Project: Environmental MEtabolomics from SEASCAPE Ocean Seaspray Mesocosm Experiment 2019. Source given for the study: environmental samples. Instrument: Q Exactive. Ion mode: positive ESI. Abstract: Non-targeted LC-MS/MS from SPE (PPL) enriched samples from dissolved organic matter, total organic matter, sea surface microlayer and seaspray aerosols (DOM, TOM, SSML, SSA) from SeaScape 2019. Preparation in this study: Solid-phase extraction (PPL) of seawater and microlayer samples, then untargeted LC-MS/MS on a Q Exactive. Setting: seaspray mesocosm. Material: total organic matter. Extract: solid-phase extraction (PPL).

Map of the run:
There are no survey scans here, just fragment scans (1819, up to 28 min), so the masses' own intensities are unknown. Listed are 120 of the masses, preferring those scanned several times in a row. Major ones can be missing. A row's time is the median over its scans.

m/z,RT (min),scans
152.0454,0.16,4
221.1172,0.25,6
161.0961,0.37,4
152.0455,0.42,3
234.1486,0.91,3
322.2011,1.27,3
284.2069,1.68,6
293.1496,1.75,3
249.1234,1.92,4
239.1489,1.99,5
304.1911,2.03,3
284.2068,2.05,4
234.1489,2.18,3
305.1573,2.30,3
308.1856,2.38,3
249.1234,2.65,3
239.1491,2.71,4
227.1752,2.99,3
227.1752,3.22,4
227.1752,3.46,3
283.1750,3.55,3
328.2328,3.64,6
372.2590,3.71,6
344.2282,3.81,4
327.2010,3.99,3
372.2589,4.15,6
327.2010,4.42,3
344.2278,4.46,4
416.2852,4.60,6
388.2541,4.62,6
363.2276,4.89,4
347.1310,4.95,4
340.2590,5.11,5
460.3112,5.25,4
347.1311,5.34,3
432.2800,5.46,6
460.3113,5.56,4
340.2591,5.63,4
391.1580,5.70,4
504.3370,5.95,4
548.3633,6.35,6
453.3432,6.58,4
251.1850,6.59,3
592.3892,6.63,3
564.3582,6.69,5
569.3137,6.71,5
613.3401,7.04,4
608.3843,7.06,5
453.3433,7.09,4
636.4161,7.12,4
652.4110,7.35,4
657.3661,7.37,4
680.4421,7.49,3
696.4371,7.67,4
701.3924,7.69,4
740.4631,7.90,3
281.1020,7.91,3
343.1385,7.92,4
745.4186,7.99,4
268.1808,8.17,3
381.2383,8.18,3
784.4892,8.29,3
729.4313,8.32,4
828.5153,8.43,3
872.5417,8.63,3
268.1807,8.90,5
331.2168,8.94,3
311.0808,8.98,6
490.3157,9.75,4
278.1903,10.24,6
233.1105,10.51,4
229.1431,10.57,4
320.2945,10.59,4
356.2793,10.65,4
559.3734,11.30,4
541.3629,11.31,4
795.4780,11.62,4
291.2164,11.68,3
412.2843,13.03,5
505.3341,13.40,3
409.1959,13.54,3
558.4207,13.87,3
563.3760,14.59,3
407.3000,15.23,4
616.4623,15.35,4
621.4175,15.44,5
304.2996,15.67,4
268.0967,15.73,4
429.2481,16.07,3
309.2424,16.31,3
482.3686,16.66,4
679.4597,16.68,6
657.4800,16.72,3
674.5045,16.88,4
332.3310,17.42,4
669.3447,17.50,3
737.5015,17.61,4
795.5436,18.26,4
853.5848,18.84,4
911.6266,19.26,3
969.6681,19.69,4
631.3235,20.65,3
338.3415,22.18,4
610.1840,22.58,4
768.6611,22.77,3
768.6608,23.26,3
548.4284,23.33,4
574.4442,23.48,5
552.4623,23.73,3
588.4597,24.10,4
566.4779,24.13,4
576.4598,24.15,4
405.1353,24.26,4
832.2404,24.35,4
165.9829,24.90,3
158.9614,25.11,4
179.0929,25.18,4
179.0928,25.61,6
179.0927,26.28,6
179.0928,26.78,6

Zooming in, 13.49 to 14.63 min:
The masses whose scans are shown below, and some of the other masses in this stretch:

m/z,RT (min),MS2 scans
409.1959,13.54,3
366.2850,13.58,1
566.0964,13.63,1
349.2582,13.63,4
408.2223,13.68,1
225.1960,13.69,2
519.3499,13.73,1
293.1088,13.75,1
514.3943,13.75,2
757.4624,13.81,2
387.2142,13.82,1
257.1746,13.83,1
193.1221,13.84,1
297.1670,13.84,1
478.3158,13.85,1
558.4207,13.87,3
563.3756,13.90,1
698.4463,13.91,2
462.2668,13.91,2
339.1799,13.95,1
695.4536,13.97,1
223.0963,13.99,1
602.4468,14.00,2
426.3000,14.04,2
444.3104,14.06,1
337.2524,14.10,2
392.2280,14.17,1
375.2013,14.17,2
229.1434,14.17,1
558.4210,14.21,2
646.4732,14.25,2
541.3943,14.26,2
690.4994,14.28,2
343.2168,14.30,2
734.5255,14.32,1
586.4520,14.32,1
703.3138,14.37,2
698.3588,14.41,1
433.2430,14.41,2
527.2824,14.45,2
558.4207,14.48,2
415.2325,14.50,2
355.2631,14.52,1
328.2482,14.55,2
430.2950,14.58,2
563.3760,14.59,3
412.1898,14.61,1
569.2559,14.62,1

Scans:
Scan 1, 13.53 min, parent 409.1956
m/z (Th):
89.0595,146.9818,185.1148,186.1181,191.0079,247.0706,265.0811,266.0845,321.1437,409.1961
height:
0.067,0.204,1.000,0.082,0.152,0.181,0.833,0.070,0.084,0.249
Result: [M+Na]+ of C16H35O8P; best candidate, uncertain: bis[2-(2-butoxyethoxy)ethyl] hydrogen phosphate, CCCCOCCOCCOP(=O)(O)OCCOCCOCCCC. Confidence 0.69.
Annotated peaks:
  409.1961 C16H35NaO8P+ (precursor)
  321.1437 C12H27NaO6P+
  265.0811 C8H19NaO6P+
  247.0706 C8H17NaO5P+
  191.0079 C4H9NaO5P+
  185.1148 C8H18NaO3+
  146.9818 C2H5NaO4P+
  89.0595 C4H9O2+
Ranked candidates for C16H35O8P [M+Na]+:
  bis[2-(2-butoxyethoxy)ethyl] hydrogen phosphate, CCCCOCCOCCOP(=O)(O)OCCOCCOCCCC (0.69)
  none of these (0.31)

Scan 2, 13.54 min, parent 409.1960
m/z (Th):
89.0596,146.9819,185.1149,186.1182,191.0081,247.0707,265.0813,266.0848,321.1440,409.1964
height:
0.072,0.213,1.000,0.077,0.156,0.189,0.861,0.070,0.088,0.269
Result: [M+Na]+ of C16H35O8P; best candidate, uncertain: bis[2-(2-butoxyethoxy)ethyl] hydrogen phosphate, CCCCOCCOCCOP(=O)(O)OCCOCCOCCCC. Confidence 0.69.
Annotated peaks:
  409.1964 C16H35NaO8P+ (precursor)
  321.1440 C12H27NaO6P+
  265.0813 C8H19NaO6P+
  247.0707 C8H17NaO5P+
  191.0081 C4H9NaO5P+
  185.1149 C8H18NaO3+
  146.9819 C2H5NaO4P+
  89.0596 C4H9O2+
Ranked candidates for C16H35O8P [M+Na]+:
  bis[2-(2-butoxyethoxy)ethyl] hydrogen phosphate, CCCCOCCOCCOP(=O)(O)OCCOCCOCCCC (0.69)
  none of these (0.31)

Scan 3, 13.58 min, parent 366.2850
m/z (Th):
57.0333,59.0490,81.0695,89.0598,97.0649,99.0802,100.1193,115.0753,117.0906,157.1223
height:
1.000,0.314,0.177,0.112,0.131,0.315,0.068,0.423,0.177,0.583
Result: Likely formula C18H36O6 ([M+NH4]+, ion C18H40NO6+). Confidence 0.96.
Annotated peaks:
  157.1223 C9H17O2+
  117.0906 C6H13O2+
  115.0753 C6H11O2+
  99.0802 C6H11O+
  97.0649 C6H9O+
  89.0598 C4H9O2+
  81.0695 C6H9+
  59.0490 C3H7O+
  57.0333 C3H5O+
Ranked candidates for C18H36O6 [M+NH4]+:
  C=CCOCC(C)OCC(C)OCC(C)OCC(C)OCC(C)O (0.38)
  C=CCOC(C)COC(C)COC(C)COC(C)COC(C)CO (0.17)
  CC1COC(C)COC(C)COC(C)COC(C)COC(C)CO1 (0.16)
  none of these (0.29)

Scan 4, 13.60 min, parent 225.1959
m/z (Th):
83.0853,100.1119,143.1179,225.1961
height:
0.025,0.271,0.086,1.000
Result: Best structure, with high confidence: Dicyclohexylurea, O=C(NC1CCCCC1)NC1CCCCC1 (C13H24N2O, [M+H]+). Confidence 0.98.
Annotated peaks:
  225.1961 C13H25N2O+ (precursor)
  143.1179 C7H15N2O+
  100.1119 C6H14N+
  83.0853 C6H11+
Ranked candidates for C13H24N2O [M+H]+:
  Dicyclohexylurea, O=C(NC1CCCCC1)NC1CCCCC1 (0.98)
  none of these (0.02)

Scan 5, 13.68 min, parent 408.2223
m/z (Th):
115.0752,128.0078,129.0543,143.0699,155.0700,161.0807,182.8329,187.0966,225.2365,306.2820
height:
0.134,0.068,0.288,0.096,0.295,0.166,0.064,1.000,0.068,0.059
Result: Likely formula C18H30O9 ([M+NH4]+, ion C18H34NO9+). Confidence 0.94. Class: Carboxylic acids and derivatives.
Annotated peaks:
  187.0966 C9H15O4+
  161.0807 C7H13O4+
  155.0700 C8H11O3+
  143.0699 C7H11O3+
  129.0543 C6H9O3+
  115.0752 C6H11O2+
Ranked candidates for C18H30O9 [M+NH4]+:
  COC(=O)CCCCC(=O)OCCOCCOC(=O)CCCCC(=O)OC (in silico) (0.16)
  CCCC(C(=O)OC)C(=O)OCCOCCOC(=O)C(CCC)C(=O)OC (0.05)
  COC(=O)C(C(=O)OCCOCCOC(=O)C(C(=O)OC)C(C)C)C(C)C (0.05)
  none of these (0.74)

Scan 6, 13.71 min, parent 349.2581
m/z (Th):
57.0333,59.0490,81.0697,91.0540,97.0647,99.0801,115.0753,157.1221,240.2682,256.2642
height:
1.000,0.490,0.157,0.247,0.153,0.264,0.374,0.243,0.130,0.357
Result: Elutes with scan 3, and the two masses fit one molecule, C18H36O6, as [M+NH4]+ there and [M+H]+ here. So this ion is probably C18H37O6+.
Annotated peaks:
  157.1221 C9H17O2+
  115.0753 C6H11O2+
  99.0801 C6H11O+
  97.0647 C6H9O+
  91.0540 C7H7+
  81.0697 C6H9+
  59.0490 C3H7O+
  57.0333 C3H5O+
Ranked candidates for C18H36O6 [M+H]+:
  C=CCOCC(C)OCC(C)OCC(C)OCC(C)OCC(C)O (0.06)
  C=CCOC(C)COC(C)COC(C)COC(C)COC(C)CO (0.06)
  none of these (0.88)

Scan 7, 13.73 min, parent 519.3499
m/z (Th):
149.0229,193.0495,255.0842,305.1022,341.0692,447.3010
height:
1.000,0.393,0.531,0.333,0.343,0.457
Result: Likely formula C25H52O9 ([M+Na]+, ion C25H52NaO9+). This ion alone may not settle the call. Confidence 0.92.
Annotated peaks:
  149.0229 C8H5O3+

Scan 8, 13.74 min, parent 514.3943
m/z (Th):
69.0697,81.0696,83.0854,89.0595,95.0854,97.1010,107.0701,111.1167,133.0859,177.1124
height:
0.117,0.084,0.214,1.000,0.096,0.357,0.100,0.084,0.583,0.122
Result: Elutes with scan 7, and the two masses fit one molecule, C25H52O9, as [M+Na]+ there and [M+NH4]+ here. So this ion is probably C25H56NO9+.
Annotated peaks:
  177.1124 C8H17O4+
  133.0859 C6H13O3+
  111.1167 C8H15+
  107.0701 C4H11O3+
  97.1010 C7H13+
  95.0854 C7H11+
  89.0595 C4H9O2+
  83.0854 C6H11+
  81.0696 C6H9+
  69.0697 C5H9+
Ranked candidates for C25H52O9 [M+NH4]+:
  CCCCCCCCCC(O)COCCOCCOCCOCCOCCOCCOCCO (0.19)
  OCCCCCCCCCCCOCCOCCOCCOCCOCCOCCOCCO (in silico) (0.15)
  none of these (0.66)

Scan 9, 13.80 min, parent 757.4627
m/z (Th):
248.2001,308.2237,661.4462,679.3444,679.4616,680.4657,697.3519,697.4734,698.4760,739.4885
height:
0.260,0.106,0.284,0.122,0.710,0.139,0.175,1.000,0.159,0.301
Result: Tentative composition C42H65N2O10+. This scan alone may not settle the call.

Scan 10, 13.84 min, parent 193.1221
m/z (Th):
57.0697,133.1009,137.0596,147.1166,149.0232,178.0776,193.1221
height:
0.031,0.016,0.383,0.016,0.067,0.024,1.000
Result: The ion is C12H17O2+. Confidence 1.00.
Annotated peaks:
  193.1221 C12H17O2+ (precursor)
  147.1166 C11H15+
  137.0596 C8H9O2+
  133.1009 C10H13+
  57.0697 C4H9+

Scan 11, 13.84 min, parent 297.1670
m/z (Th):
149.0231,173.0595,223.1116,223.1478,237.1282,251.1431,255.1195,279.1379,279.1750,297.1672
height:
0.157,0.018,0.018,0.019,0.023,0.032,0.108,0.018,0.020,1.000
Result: Neutral losses: C3H6 to 255.1195.

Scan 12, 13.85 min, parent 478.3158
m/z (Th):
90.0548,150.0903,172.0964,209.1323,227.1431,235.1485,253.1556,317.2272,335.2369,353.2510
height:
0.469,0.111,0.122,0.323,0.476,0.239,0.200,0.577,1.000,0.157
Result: Likely formula C27H43NO6 ([M+H]+, ion C27H44NO6+). Confidence 0.93.
Annotated peaks:
  335.2369 C24H31O+
  235.1485 C18H19+
  227.1431 C16H19O+
  209.1323 C16H17+
  172.0964 C8H14NO3+
  150.0903 C9H12NO+
  90.0548 C3H8NO2+

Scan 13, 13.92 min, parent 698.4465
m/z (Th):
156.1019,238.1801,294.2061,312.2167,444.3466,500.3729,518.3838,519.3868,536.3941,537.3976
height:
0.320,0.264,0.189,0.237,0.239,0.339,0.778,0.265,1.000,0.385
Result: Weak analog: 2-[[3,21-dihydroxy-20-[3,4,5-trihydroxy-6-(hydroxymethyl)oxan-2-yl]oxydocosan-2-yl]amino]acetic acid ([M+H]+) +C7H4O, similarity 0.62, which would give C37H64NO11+. Neutral losses: C6H10O5 to 536.3941, C6H12O6 to 518.3838. Small ions: 156.1019 C8H14NO2+.

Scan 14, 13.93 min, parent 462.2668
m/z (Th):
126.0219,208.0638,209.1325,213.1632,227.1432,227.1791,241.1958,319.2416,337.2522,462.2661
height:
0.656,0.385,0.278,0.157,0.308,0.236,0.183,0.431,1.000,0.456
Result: Tentative composition C26H40NO4S+. Confidence 0.64.
Annotated peaks:
  462.2661 C26H40NO4S+ (precursor)
  337.2522 C24H33O+
  319.2416 C24H31+
  227.1791 C17H23+
  227.1432 C16H19O+
  213.1632 C16H21+
  209.1325 C16H17+
  208.0638 C7H14NO4S+
  126.0219 C2H8NO3S+

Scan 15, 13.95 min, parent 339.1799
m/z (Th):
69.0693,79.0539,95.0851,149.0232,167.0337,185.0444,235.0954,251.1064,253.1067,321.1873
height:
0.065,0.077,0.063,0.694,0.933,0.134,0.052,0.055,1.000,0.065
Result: Likely formula C18H26O6 ([M+H]+, ion C18H27O6+). Confidence 0.99. Class: Benzene and substituted derivatives.
Annotated peaks:
  253.1067 C13H17O5+
  251.1064 C17H15O2+
  235.0954 C13H15O4+
  185.0444 C8H9O5+
  167.0337 C8H7O4+
  149.0232 C8H5O3+
  95.0851 C7H11+
  79.0539 C6H7+
  69.0693 C5H9+
Ranked candidates for C18H26O6 [M+H]+:
  bis(3-hydroxy-2,2-dimethylpropyl) benzene-1,4-dicarboxylate, CC(C)(CO)COC(=O)c1ccc(C(=O)OCC(C)(C)CO)cc1 (0.29)
  bis(5-hydroxypentyl) benzene-1,4-dicarboxylate, O=C(OCCCCCO)c1ccc(C(=O)OCCCCCO)cc1 (0.19)
  none of these (0.52)

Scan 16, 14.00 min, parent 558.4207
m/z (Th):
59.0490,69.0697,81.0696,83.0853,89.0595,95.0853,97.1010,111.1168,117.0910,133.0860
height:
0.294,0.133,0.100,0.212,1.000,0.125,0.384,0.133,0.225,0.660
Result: Likely formula C27H56O10 ([M+NH4]+, ion C27H60NO10+). Confidence 0.96. Class: Organooxygen compounds.
Annotated peaks:
  133.0860 C6H13O3+
  117.0910 C6H13O2+
  111.1168 C8H15+
  97.1010 C7H13+
  95.0853 C7H11+
  89.0595 C4H9O2+
  83.0853 C6H11+
  81.0696 C6H9+
  69.0697 C5H9+
  59.0490 C3H7O+
Ranked candidates for C27H56O10 [M+NH4]+:
  OCCCCCCCCCCCOCCOCCOCCOCCOCCOCCOCCOCCO (in silico) (0.09)
  CCCCCCCCCC(O)COCCOCCOCCOCCOCCOCCOCCOCCO (0.06)
  none of these (0.85)

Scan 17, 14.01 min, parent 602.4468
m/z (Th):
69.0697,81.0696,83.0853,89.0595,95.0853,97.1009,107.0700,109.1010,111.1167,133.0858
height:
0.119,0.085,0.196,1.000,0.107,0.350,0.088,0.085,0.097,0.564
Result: Likely formula C29H60O11 ([M+NH4]+, ion C29H64NO11+). Confidence 0.97.
Annotated peaks:
  133.0858 C6H13O3+
  111.1167 C8H15+
  109.1010 C8H13+
  107.0700 C4H11O3+
  97.1009 C7H13+
  95.0853 C7H11+
  89.0595 C4H9O2+
  83.0853 C6H11+
  81.0696 C6H9+
  69.0697 C5H9+
Ranked candidates for C29H60O11 [M+NH4]+:
  CCCCCCCCCCCCC(OO)OCCOCCOCCOCCOCCOCCOCCOCCO (0.17)
  OCCCCCCCCCCCOCCOCCOCCOCCOCCOCCOCCOCCOCCO (in silico) (0.12)
  CCCCCCCCCC(O)COCCOCCOCCOCCOCCOCCOCCOCCOCCO (0.07)
  none of these (0.64)

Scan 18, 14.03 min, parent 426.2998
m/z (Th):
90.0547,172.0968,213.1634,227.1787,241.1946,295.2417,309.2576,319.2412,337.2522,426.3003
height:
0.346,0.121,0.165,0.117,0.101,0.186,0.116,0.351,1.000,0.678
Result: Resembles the [M+H-2H2O]+ spectrum of Ala-CA (CC(NC(=O)CCC(C)C1CCC2C3C(O)CC4CC(O)CCC4(C)C3CC(O)C12C)C(=O)O, m/z 444.3108); the precursor differs by -H2O. That gives C27H40NO3+. The link is tentative.
Annotated peaks:
  426.3003 C27H40NO3+ (precursor)
  337.2522 C24H33O+
  319.2412 C24H31+
  309.2576 C23H33+
  295.2417 C22H31+
  241.1946 C18H25+
  227.1787 C17H23+
  213.1634 C16H21+
  172.0968 C8H14NO3+
  90.0547 C3H8NO2+

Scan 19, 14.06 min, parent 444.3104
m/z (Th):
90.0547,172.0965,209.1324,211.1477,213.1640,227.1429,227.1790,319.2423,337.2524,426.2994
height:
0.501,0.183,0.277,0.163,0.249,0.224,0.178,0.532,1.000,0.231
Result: The ion is C27H42NO4+. Confidence 1.00.
Annotated peaks:
  426.2994 C27H40NO3+
  337.2524 C24H33O+
  319.2423 C24H31+
  227.1790 C17H23+
  227.1429 C16H19O+
  213.1640 C16H21+
  211.1477 C16H19+
  209.1324 C16H17+
  172.0965 C8H14NO3+
  90.0547 C3H8NO2+

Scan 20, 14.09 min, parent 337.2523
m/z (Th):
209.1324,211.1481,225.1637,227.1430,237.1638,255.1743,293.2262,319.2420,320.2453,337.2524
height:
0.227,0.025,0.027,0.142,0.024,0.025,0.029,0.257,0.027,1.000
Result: Tentative composition C24H33O+. Confidence 0.84.
Annotated peaks:
  337.2524 C24H33O+ (precursor)
  319.2420 C24H31+
  293.2262 C22H29+
  255.1743 C18H23O+
  237.1638 C18H21+
  227.1430 C16H19O+
  225.1637 C17H21+
  211.1481 C16H19+
  209.1324 C16H17+

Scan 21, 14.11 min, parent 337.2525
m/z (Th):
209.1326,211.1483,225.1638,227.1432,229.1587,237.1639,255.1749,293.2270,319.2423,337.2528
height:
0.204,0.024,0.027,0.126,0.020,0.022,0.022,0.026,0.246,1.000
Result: Tentative composition C24H33O+. Confidence 0.84.
Annotated peaks:
  337.2528 C24H33O+ (precursor)
  319.2423 C24H31+
  255.1749 C18H23O+
  237.1639 C18H21+
  229.1587 C16H21O+
  227.1432 C16H19O+
  225.1638 C17H21+
  211.1483 C16H19+
  209.1326 C16H17+

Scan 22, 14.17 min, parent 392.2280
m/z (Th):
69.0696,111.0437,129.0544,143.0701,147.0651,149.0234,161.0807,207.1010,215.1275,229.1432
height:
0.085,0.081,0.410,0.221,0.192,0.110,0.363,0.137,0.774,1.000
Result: Likely formula C18H30O8 ([M+NH4]+, ion C18H34NO8+). Confidence 0.99.
Annotated peaks:
  229.1432 C12H21O4+
  215.1275 C11H19O4+
  207.1010 C12H15O3+
  161.0807 C7H13O4+
  149.0234 C8H5O3+
  147.0651 C6H11O4+
  143.0701 C7H11O3+
  129.0544 C6H9O3+
  111.0437 C6H7O2+
  69.0696 C5H9+
Ranked candidates for C18H30O8 [M+NH4]+:
  CC(C)(COC(=O)CCCCCC(=O)O)COC(=O)CCCCC(=O)O (in silico) (0.15)
  none of these (0.85)

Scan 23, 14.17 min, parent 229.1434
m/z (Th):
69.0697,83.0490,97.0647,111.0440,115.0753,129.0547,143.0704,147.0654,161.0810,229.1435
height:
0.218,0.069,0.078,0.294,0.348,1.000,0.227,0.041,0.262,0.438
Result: The ion is C12H21O4+. Confidence 0.99.
Annotated peaks:
  229.1435 C12H21O4+ (precursor)
  161.0810 C7H13O4+
  147.0654 C6H11O4+
  143.0704 C7H11O3+
  129.0547 C6H9O3+
  115.0753 C6H11O2+
  111.0440 C6H7O2+
  97.0647 C6H9O+
  83.0490 C5H7O+
  69.0697 C5H9+

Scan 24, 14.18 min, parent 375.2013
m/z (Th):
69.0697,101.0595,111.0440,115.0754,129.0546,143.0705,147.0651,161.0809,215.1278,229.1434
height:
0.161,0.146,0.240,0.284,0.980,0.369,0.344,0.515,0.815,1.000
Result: Elutes with scan 22, and the two masses fit one molecule, C18H30O8, as [M+NH4]+ there and [M+H]+ here. So this ion is probably C18H31O8+.
Annotated peaks:
  229.1434 C12H21O4+
  215.1278 C11H19O4+
  161.0809 C7H13O4+
  147.0651 C6H11O4+
  143.0705 C7H11O3+
  129.0546 C6H9O3+
  115.0754 C6H11O2+
  111.0440 C6H7O2+
  101.0595 C5H9O2+
  69.0697 C5H9+

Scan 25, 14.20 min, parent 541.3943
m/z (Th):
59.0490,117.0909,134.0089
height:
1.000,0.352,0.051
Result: [M+H]+ of C27H56O10; best candidate, uncertain: PPG (9), CC(O)COC(C)COC(C)COC(C)COC(C)COC(C)COC(C)COC(C)COC(C)CO. Confidence 0.68.
Annotated peaks:
  117.0909 C6H13O2+
  59.0490 C3H7O+
Ranked candidates for C27H56O10 [M+H]+:
  PPG (9), CC(O)COC(C)COC(C)COC(C)COC(C)COC(C)COC(C)COC(C)COC(C)CO (0.68)
  none of these (0.32)

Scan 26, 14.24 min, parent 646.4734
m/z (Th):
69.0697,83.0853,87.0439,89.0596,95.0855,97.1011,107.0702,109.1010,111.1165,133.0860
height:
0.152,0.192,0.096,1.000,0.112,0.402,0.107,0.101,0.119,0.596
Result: Likely formula C31H64O12 ([M+NH4]+, ion C31H68NO12+). Confidence 0.97.
Annotated peaks:
  133.0860 C6H13O3+
  111.1165 C8H15+
  109.1010 C8H13+
  107.0702 C4H11O3+
  97.1011 C7H13+
  95.0855 C7H11+
  89.0596 C4H9O2+
  87.0439 C4H7O2+
  83.0853 C6H11+
  69.0697 C5H9+
Ranked candidates for C31H64O12 [M+NH4]+:
  OCCCCCCCCCCCOCCOCCOCCOCCOCCOCCOCCOCCOCCOCCO (in silico) (0.04)
  CCCCCCCCCC(O)COCCOCCOCCOCCOCCOCCOCCOCCOCCOCCO (in silico) (0.04)
  CCCCCCCCCCC(O)OCCOCCOCCOCCOCCOCCOCCOCCOCCOCCO (in silico) (0.03)
  none of these (0.89)

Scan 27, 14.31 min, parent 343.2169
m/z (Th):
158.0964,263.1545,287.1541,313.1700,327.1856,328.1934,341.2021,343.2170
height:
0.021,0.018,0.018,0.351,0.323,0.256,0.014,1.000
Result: The ion is C24H27N2+. Confidence 1.00.
Annotated peaks:
  343.2170 C24H27N2+ (precursor)
  328.1934 C23H24N2+•
  327.1856 C23H23N2+
  313.1700 C22H21N2+
  287.1541 C20H19N2+
  263.1545 C18H19N2+
  158.0964 C11H12N+

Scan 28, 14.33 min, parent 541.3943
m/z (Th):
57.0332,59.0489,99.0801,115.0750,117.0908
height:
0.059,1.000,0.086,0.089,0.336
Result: [M+H]+, C27H56O10, CC(O)COC(C)COC(C)COC(C)COC(C)COC(C)COC(C)COC(C)COC(C)CO, PPG (9) [level 2] Regioisomers cannot be ruled out by MS2.
Annotated peaks:
  117.0908 C6H13O2+
  115.0750 C6H11O2+
  99.0801 C6H11O+
  59.0489 C3H7O+
  57.0332 C3H5O+

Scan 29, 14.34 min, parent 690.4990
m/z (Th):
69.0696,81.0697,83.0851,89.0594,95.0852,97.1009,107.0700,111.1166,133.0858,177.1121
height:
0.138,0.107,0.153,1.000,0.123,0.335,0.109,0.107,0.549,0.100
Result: Likely formula C33H68O13 ([M+NH4]+, ion C33H72NO13+). Confidence 0.95.
Annotated peaks:
  177.1121 C8H17O4+
  133.0858 C6H13O3+
  111.1166 C8H15+
  107.0700 C4H11O3+
  97.1009 C7H13+
  95.0852 C7H11+
  89.0594 C4H9O2+
  83.0851 C6H11+
  81.0697 C6H9+
  69.0696 C5H9+
Ranked candidates for C33H68O13 [M+NH4]+:
  OCCCCCCCCCCCOCCOCCOCCOCCOCCOCCOCCOCCOCCOCCOCCO (in silico) (0.11)
  none of these (0.89)

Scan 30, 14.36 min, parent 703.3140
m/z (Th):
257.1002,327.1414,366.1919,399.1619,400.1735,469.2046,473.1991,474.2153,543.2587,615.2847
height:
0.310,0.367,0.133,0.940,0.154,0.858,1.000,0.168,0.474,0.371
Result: Likely formula C31H52O16 ([M+Na]+, ion C31H52NaO16+). This ion alone may not settle the call. Confidence 0.84.
Annotated peaks:
  615.2847 C26H47O16+
  543.2587 C30H39O9+
  473.1991 C20H34NaO11+
  469.2046 C21H34NaO10+
  400.1735 C19H28O9+•
  399.1619 C17H28NaO9+
  327.1414 C14H24NaO7+
  257.1002 C10H18NaO6+

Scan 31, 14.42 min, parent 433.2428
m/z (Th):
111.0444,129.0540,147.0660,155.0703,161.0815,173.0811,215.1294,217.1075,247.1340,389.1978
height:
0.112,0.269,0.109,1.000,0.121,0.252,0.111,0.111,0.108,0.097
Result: Tentative composition C21H37O9+. Confidence 0.84.
Annotated peaks:
  217.1075 C10H17O5+
  173.0811 C8H13O4+
  161.0815 C7H13O4+
  155.0703 C8H11O3+
  129.0540 C6H9O3+
  111.0444 C6H7O2+

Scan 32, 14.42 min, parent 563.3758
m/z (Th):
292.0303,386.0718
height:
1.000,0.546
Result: The ion is C27H56NaO10+. This ion alone may not settle the call.

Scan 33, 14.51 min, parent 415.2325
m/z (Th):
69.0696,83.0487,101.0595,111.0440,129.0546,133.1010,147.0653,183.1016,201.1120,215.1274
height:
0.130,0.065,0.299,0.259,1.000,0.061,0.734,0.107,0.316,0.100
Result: Likely formula C21H34O8 ([M+H]+, ion C21H35O8+). Confidence 0.84.
Annotated peaks:
  215.1274 C11H19O4+
  201.1120 C10H17O4+
  183.1016 C10H15O3+
  147.0653 C6H11O4+
  133.1010 C10H13+
  129.0546 C6H9O3+
  111.0440 C6H7O2+
  101.0595 C5H9O2+
  83.0487 C5H7O+
  69.0696 C5H9+

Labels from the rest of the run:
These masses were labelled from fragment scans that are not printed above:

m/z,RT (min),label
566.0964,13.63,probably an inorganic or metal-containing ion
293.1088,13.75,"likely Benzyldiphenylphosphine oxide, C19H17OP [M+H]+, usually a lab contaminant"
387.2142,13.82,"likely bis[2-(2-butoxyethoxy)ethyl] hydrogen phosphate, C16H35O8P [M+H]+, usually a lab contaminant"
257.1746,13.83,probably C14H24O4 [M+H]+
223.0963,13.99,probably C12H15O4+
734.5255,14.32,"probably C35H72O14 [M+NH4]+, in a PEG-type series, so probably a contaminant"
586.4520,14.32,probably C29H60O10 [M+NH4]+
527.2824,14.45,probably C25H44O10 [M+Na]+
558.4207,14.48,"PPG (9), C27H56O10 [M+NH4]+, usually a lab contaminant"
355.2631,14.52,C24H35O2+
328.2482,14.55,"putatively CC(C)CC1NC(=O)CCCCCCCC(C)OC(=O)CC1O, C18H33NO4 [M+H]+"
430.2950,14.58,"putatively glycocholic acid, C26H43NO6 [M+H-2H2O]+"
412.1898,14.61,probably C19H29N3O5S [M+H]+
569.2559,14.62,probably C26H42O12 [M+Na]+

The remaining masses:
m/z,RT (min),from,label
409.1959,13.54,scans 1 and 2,"tentatively bis[2-(2-butoxyethoxy)ethyl] hydrogen phosphate, C16H35O8P [M+Na]+, usually a lab contaminant"
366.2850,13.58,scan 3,probably C18H36O6 [M+NH4]+
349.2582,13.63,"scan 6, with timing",probably [M+H]+ of the molecule that gives 366.2850 (C18H36O6)
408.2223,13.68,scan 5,probably C18H30O9 [M+NH4]+
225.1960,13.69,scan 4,"Dicyclohexylurea, C13H24N2O [M+H]+, usually a lab contaminant"
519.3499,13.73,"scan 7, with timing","probably [M+Na]+ of the molecule that gives 514.3943 (C25H52O9), in a PEG-type series, so probably a contaminant"
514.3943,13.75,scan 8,"probably C25H52O9 [M+NH4]+, in a PEG-type series, so probably a contaminant"
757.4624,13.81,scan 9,tentatively C42H65N2O10+
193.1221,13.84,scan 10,C12H17O2+
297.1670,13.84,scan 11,not assigned
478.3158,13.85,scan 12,probably C27H43NO6 [M+H]+
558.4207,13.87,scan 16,"probably C27H56O10 [M+NH4]+, in a PEG-type series, so probably a contaminant"
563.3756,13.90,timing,"probably [M+Na]+ of the molecule that gives 558.4207 (C27H56O10), in a PEG-type series, so probably a contaminant"
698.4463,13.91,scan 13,not assigned
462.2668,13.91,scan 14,tentatively C26H40NO4S+
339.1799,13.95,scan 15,probably C18H26O6 [M+H]+
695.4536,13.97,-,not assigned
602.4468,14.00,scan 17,"probably C29H60O11 [M+NH4]+, in a PEG-type series, so probably a contaminant"
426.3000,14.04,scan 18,C27H40NO3+
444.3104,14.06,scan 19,C27H42NO4+
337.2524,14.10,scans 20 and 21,tentatively C24H33O+
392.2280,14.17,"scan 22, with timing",probably [M+NH4]+ of the molecule that gives 375.2013 (C18H30O8)
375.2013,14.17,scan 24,probably C18H30O8 [M+H]+
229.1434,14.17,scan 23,C12H21O4+
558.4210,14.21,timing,"probably [M+NH4]+ of the molecule that gives 541.3943 (putatively PPG (9)), usually a lab contaminant"
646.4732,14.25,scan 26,"probably C31H64O12 [M+NH4]+, in a PEG-type series, so probably a contaminant"
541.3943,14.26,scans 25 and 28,"putatively PPG (9), C27H56O10 [M+H]+, usually a lab contaminant"
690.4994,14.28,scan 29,"probably C33H68O13 [M+NH4]+, in a PEG-type series, so probably a contaminant"
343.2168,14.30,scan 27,C24H27N2+
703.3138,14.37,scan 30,probably C31H52O16 [M+Na]+
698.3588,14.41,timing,probably [M+NH4]+ of the molecule that gives 703.3138 (C31H52O16)
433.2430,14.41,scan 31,tentatively C21H37O9+
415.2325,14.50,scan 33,probably C21H34O8 [M+H]+
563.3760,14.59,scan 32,probably C27H56NaO10+

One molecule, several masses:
- At 13.58 min, 2 masses probably come from one molecule, C18H36O6: 366.2850 [M+NH4]+ and 349.2582 [M+H]+.
- At 13.75 min, 2 masses probably come from one molecule, C25H52O9, in a PEG-type series, so probably a contaminant: 514.3943 [M+NH4]+ and 519.3499 [M+Na]+.
- At 13.87 min, 2 masses probably come from one molecule, C27H56O10, in a PEG-type series, so probably a contaminant: 558.4207 [M+NH4]+ and 563.3756 [M+Na]+.
- At 14.17 min, 2 masses probably come from one molecule, C18H30O8: 375.2013 [M+H]+ and 392.2280 [M+NH4]+.
- At 14.26 min, 2 masses probably come from one molecule, putatively PPG (9) (C27H56O10), usually a lab contaminant: 541.3943 [M+H]+ and 558.4210 [M+NH4]+.
- At 14.37 min, 2 masses probably come from one molecule, C31H52O16: 703.3138 [M+Na]+ and 698.3588 [M+NH4]+.